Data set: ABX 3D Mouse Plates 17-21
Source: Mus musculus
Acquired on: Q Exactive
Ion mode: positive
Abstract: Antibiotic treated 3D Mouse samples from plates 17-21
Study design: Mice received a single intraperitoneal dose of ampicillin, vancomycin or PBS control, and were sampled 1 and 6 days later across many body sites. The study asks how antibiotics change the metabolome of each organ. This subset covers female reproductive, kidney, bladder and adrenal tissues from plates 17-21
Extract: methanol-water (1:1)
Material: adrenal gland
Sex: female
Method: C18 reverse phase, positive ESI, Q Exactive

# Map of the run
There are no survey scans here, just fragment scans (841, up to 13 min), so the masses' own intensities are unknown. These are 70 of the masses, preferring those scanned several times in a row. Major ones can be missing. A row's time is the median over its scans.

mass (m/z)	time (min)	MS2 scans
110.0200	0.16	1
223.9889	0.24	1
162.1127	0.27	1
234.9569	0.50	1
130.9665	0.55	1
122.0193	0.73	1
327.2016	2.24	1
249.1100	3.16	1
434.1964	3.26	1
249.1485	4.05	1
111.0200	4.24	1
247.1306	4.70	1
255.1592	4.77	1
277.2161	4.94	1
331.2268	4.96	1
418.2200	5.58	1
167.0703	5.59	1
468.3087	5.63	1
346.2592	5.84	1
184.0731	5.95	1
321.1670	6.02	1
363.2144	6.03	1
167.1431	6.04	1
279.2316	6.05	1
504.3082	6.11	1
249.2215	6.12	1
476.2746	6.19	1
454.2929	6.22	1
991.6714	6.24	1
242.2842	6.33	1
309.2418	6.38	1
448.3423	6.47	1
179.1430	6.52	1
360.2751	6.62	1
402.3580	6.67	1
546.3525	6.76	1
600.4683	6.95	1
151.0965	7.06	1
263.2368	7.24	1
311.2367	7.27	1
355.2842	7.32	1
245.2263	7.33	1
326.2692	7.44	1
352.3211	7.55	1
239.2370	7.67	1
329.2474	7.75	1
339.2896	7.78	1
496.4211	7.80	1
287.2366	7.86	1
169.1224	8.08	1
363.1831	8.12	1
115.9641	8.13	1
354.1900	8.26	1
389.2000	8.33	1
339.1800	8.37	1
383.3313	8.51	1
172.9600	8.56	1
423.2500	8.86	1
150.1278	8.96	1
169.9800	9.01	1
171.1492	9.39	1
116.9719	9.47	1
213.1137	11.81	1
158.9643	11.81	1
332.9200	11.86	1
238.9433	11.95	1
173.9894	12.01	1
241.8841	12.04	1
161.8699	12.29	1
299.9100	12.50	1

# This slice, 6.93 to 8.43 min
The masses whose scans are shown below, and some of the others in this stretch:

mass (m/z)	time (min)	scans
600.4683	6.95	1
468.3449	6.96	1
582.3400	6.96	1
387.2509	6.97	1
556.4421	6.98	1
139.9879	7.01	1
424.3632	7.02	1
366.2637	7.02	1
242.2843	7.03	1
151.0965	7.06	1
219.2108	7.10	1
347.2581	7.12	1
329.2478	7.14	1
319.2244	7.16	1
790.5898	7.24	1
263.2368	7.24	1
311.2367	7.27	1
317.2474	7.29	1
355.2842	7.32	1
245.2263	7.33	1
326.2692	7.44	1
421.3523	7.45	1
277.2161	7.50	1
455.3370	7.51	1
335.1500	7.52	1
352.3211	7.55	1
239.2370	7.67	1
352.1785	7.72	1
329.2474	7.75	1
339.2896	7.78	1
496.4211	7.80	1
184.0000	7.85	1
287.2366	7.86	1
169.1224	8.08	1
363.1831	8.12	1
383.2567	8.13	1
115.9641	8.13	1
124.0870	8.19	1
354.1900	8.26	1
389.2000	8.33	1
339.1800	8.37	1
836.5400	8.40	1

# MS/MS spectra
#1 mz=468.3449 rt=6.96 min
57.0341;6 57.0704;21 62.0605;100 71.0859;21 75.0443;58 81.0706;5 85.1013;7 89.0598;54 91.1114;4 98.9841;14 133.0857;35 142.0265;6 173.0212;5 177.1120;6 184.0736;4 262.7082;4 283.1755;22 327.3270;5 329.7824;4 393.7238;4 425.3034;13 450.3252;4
A weak lead: LPE O-18:0, C23H50NO6P, [M+H]+. (p = 0.57).
Peak assignments: 57.0341 C3H5O+; 57.0704 C4H9+; 62.0605 C2H8NO+; 71.0859 C5H11+; 75.0443 C3H7O2+; 81.0706 C6H9+; 85.1013 C6H13+; 98.9841 H4O4P+; 142.0265 C2H9NO4P+; 173.0212 C3H10O6P+; 327.3270 C21H43O2+; 425.3034 C21H46O6P+ (loss of C2H5N)

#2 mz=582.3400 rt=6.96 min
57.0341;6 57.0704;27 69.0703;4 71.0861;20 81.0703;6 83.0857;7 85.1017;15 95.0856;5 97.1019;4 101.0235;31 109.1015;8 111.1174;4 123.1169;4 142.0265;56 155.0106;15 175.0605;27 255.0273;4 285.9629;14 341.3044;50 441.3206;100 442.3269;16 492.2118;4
A weak lead: PE 22:1;O2, C27H52NO10P, [M+H]+. (p = 0.89).
Peak assignments: 57.0341 C3H5O+; 57.0704 C4H9+; 69.0703 C5H9+; 71.0861 C5H11+; 81.0703 C6H9+; 83.0857 C6H11+; 85.1017 C6H13+; 95.0856 C7H11+; 97.1019 C7H13+; 101.0235 C4H5O3+; 109.1015 C8H13+; 111.1174 C8H15+; 123.1169 C9H15+; 142.0265 C2H9NO4P+; 155.0106 C3H8O5P+; 175.0605 C7H11O5+; 255.0273 C7H12O8P+; 341.3044 C21H41O3+; 441.3206 C25H45O6+

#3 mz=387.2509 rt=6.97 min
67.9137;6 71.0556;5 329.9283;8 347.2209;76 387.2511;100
Likely formula C22H36O4 ([M+Na]+, ion C22H36NaO4+).

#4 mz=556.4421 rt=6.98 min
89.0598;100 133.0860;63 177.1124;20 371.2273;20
Likely Octaethylene glycol monododecyl ether, CCCCCCCCCCCCOCCOCCOCCOCCOCCOCCOCCOCCO or a close isomer (C28H58O9, [M+NH4]+). (p = 0.71).
Peak assignments: 89.0598 C4H9O2+; 133.0860 C6H13O3+; 177.1124 C8H17O4+; 371.2273 C16H35O9+

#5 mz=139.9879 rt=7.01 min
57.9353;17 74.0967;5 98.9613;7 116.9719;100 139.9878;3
Likely inorganic or metal-containing ion. A better scan would help confirm this. (p = 0.78)

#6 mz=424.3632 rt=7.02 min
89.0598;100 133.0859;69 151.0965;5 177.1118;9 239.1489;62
Likely Laureth-5, CCCCCCCCCCCCOCCOCCOCCOCCOCCO or a close isomer (C22H46O6, [M+NH4]+). (p = 0.78). Class: Organooxygen compounds.
Peak assignments: 151.0965 C6H15O4+; 239.1489 C10H23O6+
Chance of each structure for C22H46O6 [M+NH4]+: Laureth-5, CCCCCCCCCCCCOCCOCCOCCOCCOCCO: 49%; CCCCCCCCCCC(C)OCCOCCOCCOCCOCCO: 17%; CCCCCCCCCC(CC)OCCOCCOCCOCCOCCO: 9%; CCCCCCCC(CCCC)OCCOCCOCCOCCOCCO: 4%; not listed: 21%

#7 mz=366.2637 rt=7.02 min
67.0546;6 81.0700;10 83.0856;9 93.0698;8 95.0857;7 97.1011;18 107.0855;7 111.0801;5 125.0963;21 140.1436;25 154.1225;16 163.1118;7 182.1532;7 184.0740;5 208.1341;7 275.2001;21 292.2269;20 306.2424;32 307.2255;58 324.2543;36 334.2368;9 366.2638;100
The ion is C21H36NO4+. (p = 0.99).
Peak assignments: 67.0546 C5H7+; 81.0700 C6H9+; 83.0856 C6H11+; 93.0698 C7H9+; 95.0857 C7H11+; 97.1011 C7H13+; 107.0855 C8H11+; 111.0801 C7H11O+; 125.0963 C8H13O+; 140.1436 C9H18N+; 154.1225 C9H16NO+; 163.1118 C11H15O+; 182.1532 C11H20NO+; 208.1341 C12H18NO2+; 275.2001 C18H27O2+ (loss of C3H9NO2); 292.2269 C18H30NO2+ (loss of C3H6O2); 306.2424 C19H32NO2+ (loss of C2H4O2); 324.2543 C19H34NO3+ (loss of C2H2O); 334.2368 C20H32NO3+ (loss of CH4O); 366.2638 C21H36NO4+ precursor

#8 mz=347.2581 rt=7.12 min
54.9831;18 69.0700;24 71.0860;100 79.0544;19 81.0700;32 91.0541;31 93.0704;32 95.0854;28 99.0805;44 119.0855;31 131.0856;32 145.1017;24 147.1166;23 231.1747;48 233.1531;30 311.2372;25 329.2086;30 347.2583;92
The ion is C22H35O3+. (p = 0.98). Class: Fatty Acyls.
Peak assignments: 69.0700 C5H9+; 71.0860 C5H11+; 79.0544 C6H7+; 81.0700 C6H9+; 91.0541 C7H7+; 93.0704 C7H9+; 95.0854 C7H11+; 99.0805 C6H11O+; 119.0855 C9H11+; 131.0856 C10H11+; 145.1017 C11H13+; 147.1166 C11H15+; 231.1747 C16H23O+; 233.1531 C15H21O2+; 311.2372 C22H31O+ (loss of 2 H2O); 347.2583 C22H35O3+ precursor

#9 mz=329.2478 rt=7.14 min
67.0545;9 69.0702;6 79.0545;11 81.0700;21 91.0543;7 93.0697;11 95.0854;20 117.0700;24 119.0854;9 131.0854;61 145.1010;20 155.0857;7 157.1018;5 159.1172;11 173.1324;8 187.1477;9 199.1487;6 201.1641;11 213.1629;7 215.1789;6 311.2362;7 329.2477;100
Probably FA 22:5;O, C22H34O3, as [M+H-H2O]+. (p = 0.80).
Peak assignments: 67.0545 C5H7+; 69.0702 C5H9+; 79.0545 C6H7+; 81.0700 C6H9+; 91.0543 C7H7+; 93.0697 C7H9+; 95.0854 C7H11+; 117.0700 C9H9+; 119.0854 C9H11+; 131.0854 C10H11+; 145.1010 C11H13+; 155.0857 C12H11+; 157.1018 C12H13+; 159.1172 C12H15+; 173.1324 C13H17+; 187.1477 C14H19+; 199.1487 C15H19+; 201.1641 C15H21+; 215.1789 C16H23+; 311.2362 C22H31O+ (loss of H2O); 329.2477 C22H33O2+ precursor

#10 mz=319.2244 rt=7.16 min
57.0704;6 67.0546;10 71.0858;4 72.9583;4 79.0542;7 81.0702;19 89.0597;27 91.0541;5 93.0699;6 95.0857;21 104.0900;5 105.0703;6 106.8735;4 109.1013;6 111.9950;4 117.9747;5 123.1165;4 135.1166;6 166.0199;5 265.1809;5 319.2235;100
The ion is C18H32NaO3+. Another ion of the same compound would help confirm this. (p = 0.90).
Peak assignments: 57.0704 C4H9+; 67.0546 C5H7+; 71.0858 C5H11+; 79.0542 C6H7+; 81.0702 C6H9+; 91.0541 C7H7+; 93.0699 C7H9+; 95.0857 C7H11+; 105.0703 C8H9+; 109.1013 C8H13+; 123.1165 C9H15+; 135.1166 C10H15+; 319.2235 C18H32NaO3+ precursor

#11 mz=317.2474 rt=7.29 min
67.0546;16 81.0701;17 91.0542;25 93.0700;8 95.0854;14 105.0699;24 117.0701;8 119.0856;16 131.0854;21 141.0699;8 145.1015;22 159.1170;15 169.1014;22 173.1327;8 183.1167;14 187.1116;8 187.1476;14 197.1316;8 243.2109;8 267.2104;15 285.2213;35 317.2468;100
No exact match. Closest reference: FA 20:4;O ([M+H-H2O]+ 303.2319), shifted by +14.0157 (+CH2). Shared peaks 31, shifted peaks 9. That gives C21H33O2+. Likely change: one more CH2 (methylated form or homolog).
Peak assignments: 67.0546 C5H7+; 81.0701 C6H9+; 91.0542 C7H7+; 93.0700 C7H9+; 95.0854 C7H11+; 105.0699 C8H9+; 117.0701 C9H9+; 119.0856 C9H11+; 131.0854 C10H11+; 141.0699 C11H9+; 145.1015 C11H13+; 159.1170 C12H15+; 169.1014 C13H13+; 173.1327 C13H17+; 187.1116 C13H15O+; 187.1476 C14H19+; 243.2109 C18H27+ (loss of C3H6O2); 267.2104 C20H27+; 285.2213 C20H29O+ (loss of CH4O); 317.2468 C21H33O2+ precursor

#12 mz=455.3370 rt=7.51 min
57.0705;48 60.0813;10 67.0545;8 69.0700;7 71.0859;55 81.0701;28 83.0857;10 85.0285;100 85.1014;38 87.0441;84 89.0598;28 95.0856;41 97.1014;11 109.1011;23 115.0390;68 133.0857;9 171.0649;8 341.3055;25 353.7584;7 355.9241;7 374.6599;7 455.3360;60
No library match. Formula: undetermined. Low-mass fragments fit 133.0857 C6H13O3+, 115.0390 C5H7O3+, 109.1011 C8H13+, 97.1014 C7H13+, 95.0856 C7H11+, 89.0598 C4H9O2+, 87.0441 C4H7O2+, 85.1014 C6H13+, 85.0285 C4H5O2+, 83.0857 C6H11+, 81.0701 C6H9+, 71.0859 C5H11+, 69.0700 C5H9+, 67.0545 C5H7+, 60.0813 C3H10N+, 57.0705 C4H9+. Often a marker: 89.0598 (polyethylene glycol unit), 85.0285 (the acylcarnitine marker); isomers are possible.

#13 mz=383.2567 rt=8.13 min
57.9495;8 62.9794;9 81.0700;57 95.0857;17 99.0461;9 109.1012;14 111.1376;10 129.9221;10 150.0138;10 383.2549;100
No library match. Ranked ion formulas (unconfirmed): C25H35O3+, score 0.11. Low-mass fragments fit 109.1012 C8H13+, 95.0857 C7H11+, 81.0700 C6H9+.

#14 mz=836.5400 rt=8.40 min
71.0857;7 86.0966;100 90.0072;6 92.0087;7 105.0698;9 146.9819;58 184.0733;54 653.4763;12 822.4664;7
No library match. Formula: undetermined. Low-mass fragments fit 105.0698 C8H9+, 86.0966 C5H12N+, 71.0857 C5H11+.

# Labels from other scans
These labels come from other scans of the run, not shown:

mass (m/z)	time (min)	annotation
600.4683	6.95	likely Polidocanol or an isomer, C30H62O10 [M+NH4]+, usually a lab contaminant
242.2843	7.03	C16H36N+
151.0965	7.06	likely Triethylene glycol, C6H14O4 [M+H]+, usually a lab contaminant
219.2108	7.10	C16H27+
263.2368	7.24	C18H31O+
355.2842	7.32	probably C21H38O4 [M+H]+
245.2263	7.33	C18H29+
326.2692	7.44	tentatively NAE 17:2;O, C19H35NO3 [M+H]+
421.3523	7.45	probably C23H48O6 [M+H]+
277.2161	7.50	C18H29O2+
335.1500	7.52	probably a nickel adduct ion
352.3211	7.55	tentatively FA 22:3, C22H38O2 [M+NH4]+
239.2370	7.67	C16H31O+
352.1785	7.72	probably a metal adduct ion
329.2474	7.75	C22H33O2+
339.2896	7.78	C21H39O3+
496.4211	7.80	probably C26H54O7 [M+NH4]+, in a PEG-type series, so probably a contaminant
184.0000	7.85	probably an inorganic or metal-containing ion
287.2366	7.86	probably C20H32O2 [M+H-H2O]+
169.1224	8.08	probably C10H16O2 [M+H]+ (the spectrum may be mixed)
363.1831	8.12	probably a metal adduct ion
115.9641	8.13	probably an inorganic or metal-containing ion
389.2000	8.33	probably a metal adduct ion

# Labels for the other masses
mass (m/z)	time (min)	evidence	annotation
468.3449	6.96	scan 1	tentatively LPE O-18:0, C23H50NO6P [M+H]+
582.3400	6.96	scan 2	tentatively PE 22:1;O2, C27H52NO10P [M+H]+
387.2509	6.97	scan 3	probably C22H36O4 [M+Na]+
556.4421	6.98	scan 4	likely Octaethylene glycol monododecyl ether or an isomer, C28H58O9 [M+NH4]+, usually a lab contaminant
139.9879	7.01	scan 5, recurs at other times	probably an inorganic or metal-containing ion (perhaps background, or a peak's tail)
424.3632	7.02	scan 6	likely Laureth-5 or an isomer, C22H46O6 [M+NH4]+, usually a lab contaminant
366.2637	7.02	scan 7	C21H36NO4+
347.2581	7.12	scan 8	C22H35O3+
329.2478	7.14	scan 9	likely FA 22:5;O, C22H34O3 [M+H-H2O]+
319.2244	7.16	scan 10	probably C18H32NaO3+
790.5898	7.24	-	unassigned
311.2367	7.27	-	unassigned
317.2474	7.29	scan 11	C21H33O2+
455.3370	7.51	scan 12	unassigned
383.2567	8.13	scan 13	unassigned
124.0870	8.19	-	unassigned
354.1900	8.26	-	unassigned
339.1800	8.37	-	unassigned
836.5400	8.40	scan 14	unassigned